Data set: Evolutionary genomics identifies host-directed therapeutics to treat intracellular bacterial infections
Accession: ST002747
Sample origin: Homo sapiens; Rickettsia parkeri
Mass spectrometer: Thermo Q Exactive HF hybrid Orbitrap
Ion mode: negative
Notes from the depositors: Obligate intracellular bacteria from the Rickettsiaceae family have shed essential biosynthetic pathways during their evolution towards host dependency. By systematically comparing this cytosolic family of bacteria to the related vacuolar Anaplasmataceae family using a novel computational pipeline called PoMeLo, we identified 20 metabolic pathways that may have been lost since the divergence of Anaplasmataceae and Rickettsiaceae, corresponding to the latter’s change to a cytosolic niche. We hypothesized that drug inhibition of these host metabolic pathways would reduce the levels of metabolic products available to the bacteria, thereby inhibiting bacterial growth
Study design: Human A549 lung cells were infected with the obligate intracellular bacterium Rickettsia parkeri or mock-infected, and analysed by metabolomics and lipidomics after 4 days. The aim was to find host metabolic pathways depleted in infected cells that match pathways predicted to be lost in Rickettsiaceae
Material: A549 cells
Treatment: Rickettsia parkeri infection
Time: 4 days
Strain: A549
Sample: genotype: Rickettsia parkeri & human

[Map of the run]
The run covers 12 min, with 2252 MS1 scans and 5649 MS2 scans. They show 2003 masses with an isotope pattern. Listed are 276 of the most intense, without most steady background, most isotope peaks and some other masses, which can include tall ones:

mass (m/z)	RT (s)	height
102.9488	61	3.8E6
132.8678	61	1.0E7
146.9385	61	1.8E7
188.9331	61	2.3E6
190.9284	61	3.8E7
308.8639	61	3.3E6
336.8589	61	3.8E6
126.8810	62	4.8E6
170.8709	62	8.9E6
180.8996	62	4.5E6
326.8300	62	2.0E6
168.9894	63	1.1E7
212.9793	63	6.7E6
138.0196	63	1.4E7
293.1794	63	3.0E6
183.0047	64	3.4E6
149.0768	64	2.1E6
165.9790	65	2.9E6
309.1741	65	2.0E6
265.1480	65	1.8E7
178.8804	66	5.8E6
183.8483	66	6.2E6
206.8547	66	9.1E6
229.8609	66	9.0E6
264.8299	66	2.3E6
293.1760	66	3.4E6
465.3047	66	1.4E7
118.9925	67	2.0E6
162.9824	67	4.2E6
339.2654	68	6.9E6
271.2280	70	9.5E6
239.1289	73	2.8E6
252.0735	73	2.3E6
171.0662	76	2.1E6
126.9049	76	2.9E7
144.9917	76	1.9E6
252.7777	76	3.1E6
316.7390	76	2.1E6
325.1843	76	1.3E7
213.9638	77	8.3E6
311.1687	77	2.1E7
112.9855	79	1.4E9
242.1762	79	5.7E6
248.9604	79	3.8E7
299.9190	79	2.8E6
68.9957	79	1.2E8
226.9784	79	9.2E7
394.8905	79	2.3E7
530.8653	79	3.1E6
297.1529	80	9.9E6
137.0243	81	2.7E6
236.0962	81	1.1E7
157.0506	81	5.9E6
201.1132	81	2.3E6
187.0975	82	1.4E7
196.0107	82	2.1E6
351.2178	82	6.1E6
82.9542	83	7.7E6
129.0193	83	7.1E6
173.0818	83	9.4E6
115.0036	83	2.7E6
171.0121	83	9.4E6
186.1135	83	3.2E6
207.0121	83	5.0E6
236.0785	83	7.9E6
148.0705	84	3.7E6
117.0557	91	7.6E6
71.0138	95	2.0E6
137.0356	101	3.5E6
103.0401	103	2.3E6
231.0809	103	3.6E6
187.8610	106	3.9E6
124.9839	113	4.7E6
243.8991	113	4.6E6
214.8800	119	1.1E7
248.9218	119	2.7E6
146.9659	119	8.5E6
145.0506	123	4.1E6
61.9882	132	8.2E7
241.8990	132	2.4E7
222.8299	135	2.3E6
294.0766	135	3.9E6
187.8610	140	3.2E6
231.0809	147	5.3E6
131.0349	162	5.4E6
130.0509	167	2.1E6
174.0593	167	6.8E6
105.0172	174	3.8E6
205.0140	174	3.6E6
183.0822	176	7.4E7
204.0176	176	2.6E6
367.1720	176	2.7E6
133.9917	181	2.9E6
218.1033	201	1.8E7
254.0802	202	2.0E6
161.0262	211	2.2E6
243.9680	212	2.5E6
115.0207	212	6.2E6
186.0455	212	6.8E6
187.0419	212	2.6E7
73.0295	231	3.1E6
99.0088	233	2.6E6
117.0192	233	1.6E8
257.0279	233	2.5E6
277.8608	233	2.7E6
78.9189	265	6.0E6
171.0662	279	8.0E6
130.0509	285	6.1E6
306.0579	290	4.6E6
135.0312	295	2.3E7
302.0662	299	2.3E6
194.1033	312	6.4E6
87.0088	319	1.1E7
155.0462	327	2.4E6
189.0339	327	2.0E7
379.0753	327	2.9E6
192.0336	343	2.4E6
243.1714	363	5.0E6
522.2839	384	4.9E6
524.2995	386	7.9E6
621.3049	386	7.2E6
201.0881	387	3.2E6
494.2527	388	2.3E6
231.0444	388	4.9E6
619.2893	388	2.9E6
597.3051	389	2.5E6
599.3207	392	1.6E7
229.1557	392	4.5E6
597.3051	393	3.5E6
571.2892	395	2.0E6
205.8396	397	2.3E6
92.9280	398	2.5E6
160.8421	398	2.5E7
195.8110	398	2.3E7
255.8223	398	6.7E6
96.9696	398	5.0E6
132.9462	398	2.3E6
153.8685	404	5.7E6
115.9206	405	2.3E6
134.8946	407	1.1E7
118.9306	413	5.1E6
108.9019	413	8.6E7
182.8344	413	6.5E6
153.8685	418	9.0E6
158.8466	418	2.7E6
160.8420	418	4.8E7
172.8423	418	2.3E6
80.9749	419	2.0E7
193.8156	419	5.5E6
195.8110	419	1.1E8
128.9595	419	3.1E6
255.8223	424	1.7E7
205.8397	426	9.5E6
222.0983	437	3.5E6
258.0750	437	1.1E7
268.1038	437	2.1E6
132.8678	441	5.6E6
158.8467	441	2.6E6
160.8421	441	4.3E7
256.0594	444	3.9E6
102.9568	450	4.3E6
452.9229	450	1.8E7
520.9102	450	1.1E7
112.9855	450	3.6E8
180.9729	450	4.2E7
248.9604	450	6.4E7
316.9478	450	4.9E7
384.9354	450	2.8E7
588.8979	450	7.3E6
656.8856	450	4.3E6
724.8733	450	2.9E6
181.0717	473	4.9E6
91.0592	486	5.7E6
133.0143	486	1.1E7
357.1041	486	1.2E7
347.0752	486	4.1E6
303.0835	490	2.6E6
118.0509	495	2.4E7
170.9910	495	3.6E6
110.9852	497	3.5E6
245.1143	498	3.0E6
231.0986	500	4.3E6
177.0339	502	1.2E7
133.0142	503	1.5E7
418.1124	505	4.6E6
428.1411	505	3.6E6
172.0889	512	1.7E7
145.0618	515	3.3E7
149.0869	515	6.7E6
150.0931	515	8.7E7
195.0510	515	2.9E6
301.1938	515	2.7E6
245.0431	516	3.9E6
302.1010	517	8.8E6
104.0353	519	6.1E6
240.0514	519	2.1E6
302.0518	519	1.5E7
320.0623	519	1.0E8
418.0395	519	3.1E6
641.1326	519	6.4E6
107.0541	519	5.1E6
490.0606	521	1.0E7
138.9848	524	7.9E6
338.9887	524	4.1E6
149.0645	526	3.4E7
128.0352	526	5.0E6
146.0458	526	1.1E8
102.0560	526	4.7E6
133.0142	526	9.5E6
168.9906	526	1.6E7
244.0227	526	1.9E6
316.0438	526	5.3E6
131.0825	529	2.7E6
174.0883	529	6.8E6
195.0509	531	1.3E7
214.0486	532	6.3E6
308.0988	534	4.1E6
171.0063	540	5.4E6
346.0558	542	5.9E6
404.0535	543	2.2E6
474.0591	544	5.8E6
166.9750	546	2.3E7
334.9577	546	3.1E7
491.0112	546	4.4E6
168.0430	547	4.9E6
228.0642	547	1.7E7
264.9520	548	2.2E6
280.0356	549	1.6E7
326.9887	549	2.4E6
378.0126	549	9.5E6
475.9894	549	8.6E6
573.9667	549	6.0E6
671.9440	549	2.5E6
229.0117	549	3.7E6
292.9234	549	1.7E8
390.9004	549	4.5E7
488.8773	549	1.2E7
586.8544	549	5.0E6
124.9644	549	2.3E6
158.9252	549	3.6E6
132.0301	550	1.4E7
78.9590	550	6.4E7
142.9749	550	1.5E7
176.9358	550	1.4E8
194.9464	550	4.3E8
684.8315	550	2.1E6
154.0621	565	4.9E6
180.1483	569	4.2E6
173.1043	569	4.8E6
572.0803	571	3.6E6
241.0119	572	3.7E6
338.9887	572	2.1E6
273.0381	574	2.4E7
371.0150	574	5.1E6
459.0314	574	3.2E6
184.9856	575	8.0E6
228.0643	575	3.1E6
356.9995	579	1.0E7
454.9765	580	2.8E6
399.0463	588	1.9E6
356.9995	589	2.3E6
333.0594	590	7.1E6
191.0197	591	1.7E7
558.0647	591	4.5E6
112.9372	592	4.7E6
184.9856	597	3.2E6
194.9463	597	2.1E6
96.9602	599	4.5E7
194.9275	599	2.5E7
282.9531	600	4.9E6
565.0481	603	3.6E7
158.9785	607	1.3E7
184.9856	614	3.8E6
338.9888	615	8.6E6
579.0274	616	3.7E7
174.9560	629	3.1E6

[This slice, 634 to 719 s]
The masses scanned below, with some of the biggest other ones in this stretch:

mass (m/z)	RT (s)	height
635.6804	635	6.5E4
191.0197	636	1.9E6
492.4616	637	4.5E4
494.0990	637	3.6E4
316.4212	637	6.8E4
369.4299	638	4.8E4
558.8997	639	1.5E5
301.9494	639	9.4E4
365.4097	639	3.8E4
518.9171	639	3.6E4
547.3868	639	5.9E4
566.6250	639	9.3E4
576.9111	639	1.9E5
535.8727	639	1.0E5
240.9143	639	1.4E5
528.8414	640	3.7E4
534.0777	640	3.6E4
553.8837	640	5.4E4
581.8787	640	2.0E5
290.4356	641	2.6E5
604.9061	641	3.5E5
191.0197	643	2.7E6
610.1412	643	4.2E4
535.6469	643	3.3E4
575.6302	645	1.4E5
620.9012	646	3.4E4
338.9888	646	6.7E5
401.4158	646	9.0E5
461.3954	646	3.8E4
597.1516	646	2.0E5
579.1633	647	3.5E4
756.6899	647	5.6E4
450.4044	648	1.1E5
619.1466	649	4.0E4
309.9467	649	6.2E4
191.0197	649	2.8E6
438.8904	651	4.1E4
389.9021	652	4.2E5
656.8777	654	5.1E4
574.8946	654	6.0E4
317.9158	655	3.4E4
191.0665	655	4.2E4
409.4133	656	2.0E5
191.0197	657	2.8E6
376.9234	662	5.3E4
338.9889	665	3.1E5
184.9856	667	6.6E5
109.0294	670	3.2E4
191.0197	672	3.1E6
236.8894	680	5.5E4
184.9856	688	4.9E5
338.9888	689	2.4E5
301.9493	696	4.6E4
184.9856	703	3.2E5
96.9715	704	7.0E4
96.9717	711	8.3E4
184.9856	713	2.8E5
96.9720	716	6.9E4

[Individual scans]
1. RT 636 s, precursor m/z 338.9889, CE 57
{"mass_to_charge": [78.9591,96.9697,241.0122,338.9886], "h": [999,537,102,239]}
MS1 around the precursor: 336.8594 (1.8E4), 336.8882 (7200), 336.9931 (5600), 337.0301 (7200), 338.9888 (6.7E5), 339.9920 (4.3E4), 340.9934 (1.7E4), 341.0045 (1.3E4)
Ion C6H13O12P2-, likely [M-H]- of C6H14O12P2; structure open. Confidence 0.98. Likely class: Organooxygen compounds.
Peak assignments: 338.9886 precursor; 241.0122 C6H10O8P- (loss of H3PO4); 96.9697 H2O4P-; 78.9591 O3P-

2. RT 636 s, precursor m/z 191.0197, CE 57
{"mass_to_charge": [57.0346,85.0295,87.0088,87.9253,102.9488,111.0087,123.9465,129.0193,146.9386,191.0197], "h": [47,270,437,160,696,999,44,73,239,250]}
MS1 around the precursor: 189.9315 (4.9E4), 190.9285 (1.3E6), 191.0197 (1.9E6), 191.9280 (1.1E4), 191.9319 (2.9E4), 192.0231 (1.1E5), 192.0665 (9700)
Level 2: Citric acid | C6H8O7 | [M-H]- | O=C(O)CC(O)(CC(=O)O)C(=O)O Regioisomers cannot be ruled out by MS2.
Peak assignments: 191.0197 precursor; 129.0193 C5H5O4- (loss of CH2O3); 111.0087 C5H3O3- (loss of CH4O4); 87.0088 C3H3O3- (loss of C3H4O4); 85.0295 C4H5O2- (loss of C2H2O5); 57.0346 C3H5O- (loss of C3H2O6)

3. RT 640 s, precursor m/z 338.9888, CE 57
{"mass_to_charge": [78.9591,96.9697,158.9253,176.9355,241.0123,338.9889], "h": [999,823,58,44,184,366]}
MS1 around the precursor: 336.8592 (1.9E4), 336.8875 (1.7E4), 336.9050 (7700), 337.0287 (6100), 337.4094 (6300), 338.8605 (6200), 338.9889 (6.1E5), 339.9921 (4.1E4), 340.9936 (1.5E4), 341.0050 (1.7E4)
Ion C6H13O12P2-, likely [M-H]- of C6H14O12P2; structure open. Confidence 0.99. Likely class: Organooxygen compounds.
Peak assignments: 338.9889 precursor; 241.0123 C6H10O8P- (loss of H3PO4); 96.9697 H2O4P-; 78.9591 O3P-

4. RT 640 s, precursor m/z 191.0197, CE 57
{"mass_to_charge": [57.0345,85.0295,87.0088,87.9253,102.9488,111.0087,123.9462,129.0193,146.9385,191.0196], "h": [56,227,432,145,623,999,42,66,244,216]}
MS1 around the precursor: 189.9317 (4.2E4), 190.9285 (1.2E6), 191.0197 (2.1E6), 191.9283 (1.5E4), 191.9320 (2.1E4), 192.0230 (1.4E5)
[M-H]-, C6H8O7, O=C(O)CC(O)(CC(=O)O)C(=O)O, Citric acid [level 2] A positional isomer or stereoisomer could give the same spectrum.
Peak assignments: 191.0196 precursor; 129.0193 C5H5O4- (loss of CH2O3); 111.0087 C5H3O3- (loss of CH4O4); 87.0088 C3H3O3- (loss of C3H4O4); 85.0295 C4H5O2- (loss of C2H2O5); 57.0345 C3H5O- (loss of C3H2O6)

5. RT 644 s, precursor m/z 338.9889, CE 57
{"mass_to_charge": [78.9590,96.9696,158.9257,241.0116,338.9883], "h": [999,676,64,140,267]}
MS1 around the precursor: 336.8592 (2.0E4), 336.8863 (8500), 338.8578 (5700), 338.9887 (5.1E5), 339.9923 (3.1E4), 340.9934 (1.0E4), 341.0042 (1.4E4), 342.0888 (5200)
Ion C6H13O12P2-, likely [M-H]- of C6H14O12P2; structure open. Confidence 0.99.
Peak assignments: 338.9883 precursor; 241.0116 C6H10O8P- (loss of H3PO4); 96.9696 H2O4P-; 78.9590 O3P-

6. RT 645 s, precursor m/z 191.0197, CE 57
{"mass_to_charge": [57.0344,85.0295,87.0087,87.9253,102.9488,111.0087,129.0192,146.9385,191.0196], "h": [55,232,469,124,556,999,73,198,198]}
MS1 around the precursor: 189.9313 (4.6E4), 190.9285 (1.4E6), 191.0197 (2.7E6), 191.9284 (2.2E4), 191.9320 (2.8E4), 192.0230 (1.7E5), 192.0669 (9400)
Neutral formula C6H8O7 ([M-H]-); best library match Citric acid, SMILES C(=O)(O)C(O)(CC(=O)O)CC(=O)O. A positional isomer or stereoisomer could give the same spectrum.
Peak assignments: 191.0196 precursor; 129.0192 C5H5O4- (loss of CH2O3); 111.0087 C5H3O3- (loss of CH4O4); 87.0087 C3H3O3- (loss of C3H4O4); 85.0295 C4H5O2- (loss of C2H2O5); 57.0344 C3H5O- (loss of C3H2O6)

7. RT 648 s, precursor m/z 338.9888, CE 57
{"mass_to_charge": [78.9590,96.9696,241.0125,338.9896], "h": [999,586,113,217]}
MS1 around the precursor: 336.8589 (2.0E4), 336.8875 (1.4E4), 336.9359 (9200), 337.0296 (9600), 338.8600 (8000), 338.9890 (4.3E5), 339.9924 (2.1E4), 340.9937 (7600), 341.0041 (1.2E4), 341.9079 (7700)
Ion C6H13O12P2-, likely [M-H]- of C6H14O12P2; structure open. Confidence 0.99. Likely class: Organooxygen compounds.
Peak assignments: 338.9896 precursor; 241.0125 C6H10O8P- (loss of H3PO4); 96.9696 H2O4P-; 78.9590 O3P-

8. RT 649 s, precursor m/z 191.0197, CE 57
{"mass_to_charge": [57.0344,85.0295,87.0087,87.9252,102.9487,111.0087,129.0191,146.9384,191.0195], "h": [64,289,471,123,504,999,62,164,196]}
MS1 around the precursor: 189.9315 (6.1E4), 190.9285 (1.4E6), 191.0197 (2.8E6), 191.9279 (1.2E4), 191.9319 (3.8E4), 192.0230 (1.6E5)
Citric acid, C6H8O7, [M-H]-, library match (level 2). SMILES O=C(O)CC(O)(CC(=O)O)C(=O)O.
Peak assignments: 191.0195 precursor; 129.0191 C5H5O4- (loss of CH2O3); 111.0087 C5H3O3- (loss of CH4O4); 87.0087 C3H3O3- (loss of C3H4O4); 85.0295 C4H5O2- (loss of C2H2O5); 57.0344 C3H5O- (loss of C3H2O6)

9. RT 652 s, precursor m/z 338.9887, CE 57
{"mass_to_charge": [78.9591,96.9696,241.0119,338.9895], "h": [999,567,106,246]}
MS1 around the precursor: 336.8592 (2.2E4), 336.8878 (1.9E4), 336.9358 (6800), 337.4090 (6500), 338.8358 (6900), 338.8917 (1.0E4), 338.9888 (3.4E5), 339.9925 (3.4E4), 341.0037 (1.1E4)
Ion C6H13O12P2-, likely [M-H]- of C6H14O12P2; structure open. Confidence 0.98. Likely class: Organooxygen compounds.
Peak assignments: 338.9895 precursor; 241.0119 C6H10O8P- (loss of H3PO4); 96.9696 H2O4P-; 78.9591 O3P-

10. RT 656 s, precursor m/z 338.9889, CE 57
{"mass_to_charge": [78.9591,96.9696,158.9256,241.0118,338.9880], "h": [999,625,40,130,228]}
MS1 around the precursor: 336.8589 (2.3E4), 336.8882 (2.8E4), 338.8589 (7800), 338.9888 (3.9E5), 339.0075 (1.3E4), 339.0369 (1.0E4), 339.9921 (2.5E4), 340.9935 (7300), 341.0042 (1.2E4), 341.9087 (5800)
Ion C6H13O12P2-, likely [M-H]- of C6H14O12P2; structure open. Confidence 0.98. Likely class: Organooxygen compounds.
Peak assignments: 338.9880 precursor; 241.0118 C6H10O8P- (loss of H3PO4); 96.9696 H2O4P-; 78.9591 O3P-

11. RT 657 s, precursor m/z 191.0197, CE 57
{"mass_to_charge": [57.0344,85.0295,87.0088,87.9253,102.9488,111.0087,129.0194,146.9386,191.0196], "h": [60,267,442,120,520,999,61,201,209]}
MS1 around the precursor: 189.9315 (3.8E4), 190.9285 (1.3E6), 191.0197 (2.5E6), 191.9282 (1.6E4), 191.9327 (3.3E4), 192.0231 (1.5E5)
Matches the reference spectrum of Citric acid. Formula C6H8O7, ion [M-H]-, structure O=C(O)CC(O)(CC(=O)O)C(=O)O. Isomers are not excluded.
Peak assignments: 191.0196 precursor; 129.0194 C5H5O4- (loss of CH2O3); 111.0087 C5H3O3- (loss of CH4O4); 87.0088 C3H3O3- (loss of C3H4O4); 85.0295 C4H5O2- (loss of C2H2O5); 57.0344 C3H5O- (loss of C3H2O6)

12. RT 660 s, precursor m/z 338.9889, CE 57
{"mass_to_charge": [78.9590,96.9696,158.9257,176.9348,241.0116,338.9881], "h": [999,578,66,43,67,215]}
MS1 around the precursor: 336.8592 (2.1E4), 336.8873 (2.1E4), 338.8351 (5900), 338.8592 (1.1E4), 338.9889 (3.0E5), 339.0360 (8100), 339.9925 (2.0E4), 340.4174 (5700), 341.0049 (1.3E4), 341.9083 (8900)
Ion C6H13O12P2-, likely [M-H]- of C6H14O12P2; structure open. Confidence 0.99. Likely class: Organooxygen compounds.
Peak assignments: 338.9881 precursor; 241.0116 C6H10O8P- (loss of H3PO4); 96.9696 H2O4P-; 78.9590 O3P-

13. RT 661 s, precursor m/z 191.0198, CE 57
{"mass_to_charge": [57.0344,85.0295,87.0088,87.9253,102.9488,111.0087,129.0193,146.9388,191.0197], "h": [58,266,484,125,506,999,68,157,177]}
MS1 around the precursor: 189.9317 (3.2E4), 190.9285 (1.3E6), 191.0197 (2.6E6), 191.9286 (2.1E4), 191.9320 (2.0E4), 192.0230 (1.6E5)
[M-H]- of Citric acid (C6H8O7); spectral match. C(=O)(O)CC(O)(CC(=O)O)C(=O)O.
Peak assignments: 191.0197 precursor; 129.0193 C5H5O4- (loss of CH2O3); 111.0087 C5H3O3- (loss of CH4O4); 87.0088 C3H3O3- (loss of C3H4O4); 85.0295 C4H5O2- (loss of C2H2O5); 57.0344 C3H5O- (loss of C3H2O6)

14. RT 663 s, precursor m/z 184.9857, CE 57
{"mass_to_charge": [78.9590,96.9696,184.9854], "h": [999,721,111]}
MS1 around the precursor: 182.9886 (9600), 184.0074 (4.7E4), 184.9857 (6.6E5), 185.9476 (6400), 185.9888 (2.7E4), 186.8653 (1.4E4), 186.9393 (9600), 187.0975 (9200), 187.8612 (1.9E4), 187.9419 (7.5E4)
Ion C3H6O7P-, likely [M-H]- of C3H7O7P; structure open. Confidence 0.98.
Peak assignments: 184.9854 precursor; 96.9696 H2O4P- (loss of C3H4O3); 78.9590 O3P- (loss of C3H6O4)
Candidates for C3H7O7P [M-H]-, with the chance of each: 8% 3-phosphoglyceric acid, O=C(O)C(O)COP(=O)(O)O; 7% 2-phosphoglyceric acid, O=C(O)C(CO)OP(=O)(O)O; 3% phosphono 2,3-dihydroxypropanoate, O=C(OP(=O)(O)O)C(O)CO; 82% something else

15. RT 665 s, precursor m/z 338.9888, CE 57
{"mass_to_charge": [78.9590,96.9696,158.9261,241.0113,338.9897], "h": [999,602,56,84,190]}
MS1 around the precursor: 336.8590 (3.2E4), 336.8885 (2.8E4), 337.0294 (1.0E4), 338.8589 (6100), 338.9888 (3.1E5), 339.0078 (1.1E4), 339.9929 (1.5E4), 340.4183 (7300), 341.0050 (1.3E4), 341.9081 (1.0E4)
Ion C6H13O12P2-, likely [M-H]- of C6H14O12P2; structure open. Confidence 0.98.
Peak assignments: 338.9897 precursor; 241.0113 C6H10O8P- (loss of H3PO4); 96.9696 H2O4P-; 78.9590 O3P-

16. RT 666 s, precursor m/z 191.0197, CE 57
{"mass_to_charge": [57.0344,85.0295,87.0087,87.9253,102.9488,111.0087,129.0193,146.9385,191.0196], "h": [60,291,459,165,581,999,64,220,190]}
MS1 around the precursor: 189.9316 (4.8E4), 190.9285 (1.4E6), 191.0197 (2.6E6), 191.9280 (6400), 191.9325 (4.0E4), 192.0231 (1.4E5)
Citric acid, C6H8O7, [M-H]-, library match (level 2). SMILES O=C(O)CC(O)(CC(=O)O)C(=O)O.
Peak assignments: 191.0196 precursor; 129.0193 C5H5O4- (loss of CH2O3); 111.0087 C5H3O3- (loss of CH4O4); 87.0087 C3H3O3- (loss of C3H4O4); 85.0295 C4H5O2- (loss of C2H2O5); 57.0344 C3H5O- (loss of C3H2O6)

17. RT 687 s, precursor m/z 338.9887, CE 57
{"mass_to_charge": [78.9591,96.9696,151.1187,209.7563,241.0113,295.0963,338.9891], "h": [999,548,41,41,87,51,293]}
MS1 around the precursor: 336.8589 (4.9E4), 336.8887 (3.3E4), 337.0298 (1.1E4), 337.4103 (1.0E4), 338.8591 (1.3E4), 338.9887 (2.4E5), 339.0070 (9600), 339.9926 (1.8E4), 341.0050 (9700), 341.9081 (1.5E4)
Ion C6H13O12P2-, likely [M-H]- of C6H14O12P2; structure open. Confidence 0.97. Likely class: Organooxygen compounds.
Peak assignments: 338.9891 precursor; 241.0113 C6H10O8P- (loss of H3PO4); 96.9696 H2O4P-; 78.9591 O3P-

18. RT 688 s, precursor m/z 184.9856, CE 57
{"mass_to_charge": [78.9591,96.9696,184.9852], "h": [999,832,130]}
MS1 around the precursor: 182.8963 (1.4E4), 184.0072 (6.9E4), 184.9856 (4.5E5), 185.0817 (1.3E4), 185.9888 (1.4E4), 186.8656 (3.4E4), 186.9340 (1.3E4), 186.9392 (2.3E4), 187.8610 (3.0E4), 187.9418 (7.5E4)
Ion C3H6O7P-, likely [M-H]- of C3H7O7P; structure open. Confidence 0.97.
Peak assignments: 184.9852 precursor; 96.9696 H2O4P- (loss of C3H4O3); 78.9591 O3P- (loss of C3H6O4)
Candidates for C3H7O7P [M-H]-, with the chance of each: 14% 3-phosphoglyceric acid, O=C(O)C(O)COP(=O)(O)O; 10% 2-phosphoglyceric acid, O=C(O)C(CO)OP(=O)(O)O; 76% something else

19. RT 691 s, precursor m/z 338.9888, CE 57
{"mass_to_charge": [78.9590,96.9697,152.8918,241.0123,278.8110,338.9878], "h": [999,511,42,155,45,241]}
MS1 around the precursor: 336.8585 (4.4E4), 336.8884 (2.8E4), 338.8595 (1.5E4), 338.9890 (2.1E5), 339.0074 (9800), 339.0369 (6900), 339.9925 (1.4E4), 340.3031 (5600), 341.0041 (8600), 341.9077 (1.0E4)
Ion C6H13O12P2-, likely [M-H]- of C6H14O12P2; structure open. Confidence 0.97. Likely class: Organooxygen compounds.
Peak assignments: 338.9878 precursor; 241.0123 C6H10O8P- (loss of H3PO4); 96.9697 H2O4P-; 78.9590 O3P-

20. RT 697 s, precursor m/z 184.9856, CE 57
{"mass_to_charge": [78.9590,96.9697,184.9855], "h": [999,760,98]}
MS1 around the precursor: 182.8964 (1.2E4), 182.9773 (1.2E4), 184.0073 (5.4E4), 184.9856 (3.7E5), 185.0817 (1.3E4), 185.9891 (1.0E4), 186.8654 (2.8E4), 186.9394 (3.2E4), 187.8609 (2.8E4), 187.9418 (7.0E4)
Ion C3H6O7P-, likely [M-H]- of C3H7O7P; structure open. Confidence 0.97.
Peak assignments: 184.9855 precursor; 96.9697 H2O4P- (loss of C3H4O3); 78.9590 O3P- (loss of C3H6O4)
Candidates for C3H7O7P [M-H]-, with the chance of each: 38% 3-phosphoglyceric acid, O=C(O)C(O)COP(=O)(O)O; 21% 2-phosphoglyceric acid, O=C(O)C(CO)OP(=O)(O)O; 6% phosphono 2,3-dihydroxypropanoate, O=C(OP(=O)(O)O)C(O)CO; 35% something else

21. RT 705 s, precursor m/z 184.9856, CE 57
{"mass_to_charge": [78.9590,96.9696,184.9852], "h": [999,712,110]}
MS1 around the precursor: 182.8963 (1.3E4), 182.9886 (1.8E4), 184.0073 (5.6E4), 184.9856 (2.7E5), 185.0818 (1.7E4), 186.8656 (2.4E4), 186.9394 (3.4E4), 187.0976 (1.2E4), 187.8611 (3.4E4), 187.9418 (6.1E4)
Ion C3H6O7P-, likely [M-H]- of C3H7O7P; structure open. Confidence 0.99.
Peak assignments: 184.9852 precursor; 96.9696 H2O4P- (loss of C3H4O3); 78.9590 O3P- (loss of C3H6O4)

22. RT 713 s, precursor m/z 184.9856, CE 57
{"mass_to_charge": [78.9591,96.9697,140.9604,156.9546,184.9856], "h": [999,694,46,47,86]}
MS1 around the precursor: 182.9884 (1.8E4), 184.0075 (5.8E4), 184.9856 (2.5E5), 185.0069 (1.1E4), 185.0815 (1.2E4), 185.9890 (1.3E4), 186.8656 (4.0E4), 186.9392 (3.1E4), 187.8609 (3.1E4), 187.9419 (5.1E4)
Ion C3H6O7P-, likely [M-H]- of C3H7O7P; structure open. Confidence 0.99.
Peak assignments: 184.9856 precursor; 156.9546 CH2O7P- (loss of C2H4); 96.9697 H2O4P- (loss of C3H4O3); 78.9591 O3P- (loss of C3H6O4)

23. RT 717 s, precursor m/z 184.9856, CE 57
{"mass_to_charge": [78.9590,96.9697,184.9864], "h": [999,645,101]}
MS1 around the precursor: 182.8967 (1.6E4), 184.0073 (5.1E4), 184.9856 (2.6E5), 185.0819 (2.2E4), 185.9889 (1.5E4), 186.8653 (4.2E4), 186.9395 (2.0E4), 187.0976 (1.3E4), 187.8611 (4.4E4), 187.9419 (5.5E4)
Ion C3H6O7P-, likely [M-H]- of C3H7O7P; structure open. Confidence 0.97.
Peak assignments: 184.9864 precursor; 96.9697 H2O4P- (loss of C3H4O3); 78.9590 O3P- (loss of C3H6O4)
Candidates for C3H7O7P [M-H]-, with the chance of each: 21% 3-phosphoglyceric acid, O=C(O)C(O)COP(=O)(O)O; 12% 2-phosphoglyceric acid, O=C(O)C(CO)OP(=O)(O)O; 67% something else

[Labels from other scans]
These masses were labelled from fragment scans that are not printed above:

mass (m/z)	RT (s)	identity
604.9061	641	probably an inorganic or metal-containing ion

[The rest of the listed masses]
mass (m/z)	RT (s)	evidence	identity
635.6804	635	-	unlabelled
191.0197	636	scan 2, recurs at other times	putatively Citric acid, C6H8O7 [M-H]- (perhaps background, or a peak's tail)
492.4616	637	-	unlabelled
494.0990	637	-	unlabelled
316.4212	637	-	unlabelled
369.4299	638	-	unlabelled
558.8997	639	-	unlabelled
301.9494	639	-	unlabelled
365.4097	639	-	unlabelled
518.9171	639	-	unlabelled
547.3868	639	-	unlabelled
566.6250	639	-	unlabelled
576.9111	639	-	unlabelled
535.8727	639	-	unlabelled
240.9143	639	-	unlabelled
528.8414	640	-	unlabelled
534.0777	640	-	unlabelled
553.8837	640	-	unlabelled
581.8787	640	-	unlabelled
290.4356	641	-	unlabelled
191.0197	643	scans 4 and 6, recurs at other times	putatively Citric acid, C6H8O7 [M-H]- (perhaps background, or a peak's tail)
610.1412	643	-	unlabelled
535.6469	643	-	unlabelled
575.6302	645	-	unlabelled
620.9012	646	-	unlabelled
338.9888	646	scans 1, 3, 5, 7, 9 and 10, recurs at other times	probably C6H14O12P2 [M-H]- (perhaps background, or a peak's tail)
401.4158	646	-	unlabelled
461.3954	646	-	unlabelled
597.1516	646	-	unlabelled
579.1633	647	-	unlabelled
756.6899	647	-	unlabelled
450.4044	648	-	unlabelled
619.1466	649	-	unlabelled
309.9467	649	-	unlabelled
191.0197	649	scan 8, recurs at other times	putatively Citric acid, C6H8O7 [M-H]- (perhaps background, or a peak's tail)
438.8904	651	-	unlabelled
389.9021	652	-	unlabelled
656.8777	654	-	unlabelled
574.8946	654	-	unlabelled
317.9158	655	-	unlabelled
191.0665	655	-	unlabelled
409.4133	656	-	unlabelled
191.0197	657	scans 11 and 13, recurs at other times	putatively Citric acid, C6H8O7 [M-H]- (perhaps background, or a peak's tail)
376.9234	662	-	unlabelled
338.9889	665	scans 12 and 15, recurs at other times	probably C6H14O12P2 [M-H]- (perhaps background, or a peak's tail)
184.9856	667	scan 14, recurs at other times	probably C3H7O7P [M-H]- (perhaps background, or a peak's tail)
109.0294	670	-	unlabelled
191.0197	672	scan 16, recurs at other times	putatively Citric acid, C6H8O7 [M-H]- (perhaps background, or a peak's tail)
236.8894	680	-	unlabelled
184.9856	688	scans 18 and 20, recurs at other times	probably C3H7O7P [M-H]- (perhaps background, or a peak's tail)
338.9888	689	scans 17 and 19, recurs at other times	probably C6H14O12P2 [M-H]- (perhaps background, or a peak's tail)
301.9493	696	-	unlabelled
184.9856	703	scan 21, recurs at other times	probably C3H7O7P [M-H]- (perhaps background, or a peak's tail)
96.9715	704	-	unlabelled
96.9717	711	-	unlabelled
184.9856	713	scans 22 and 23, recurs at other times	probably C3H7O7P [M-H]- (perhaps background, or a peak's tail)
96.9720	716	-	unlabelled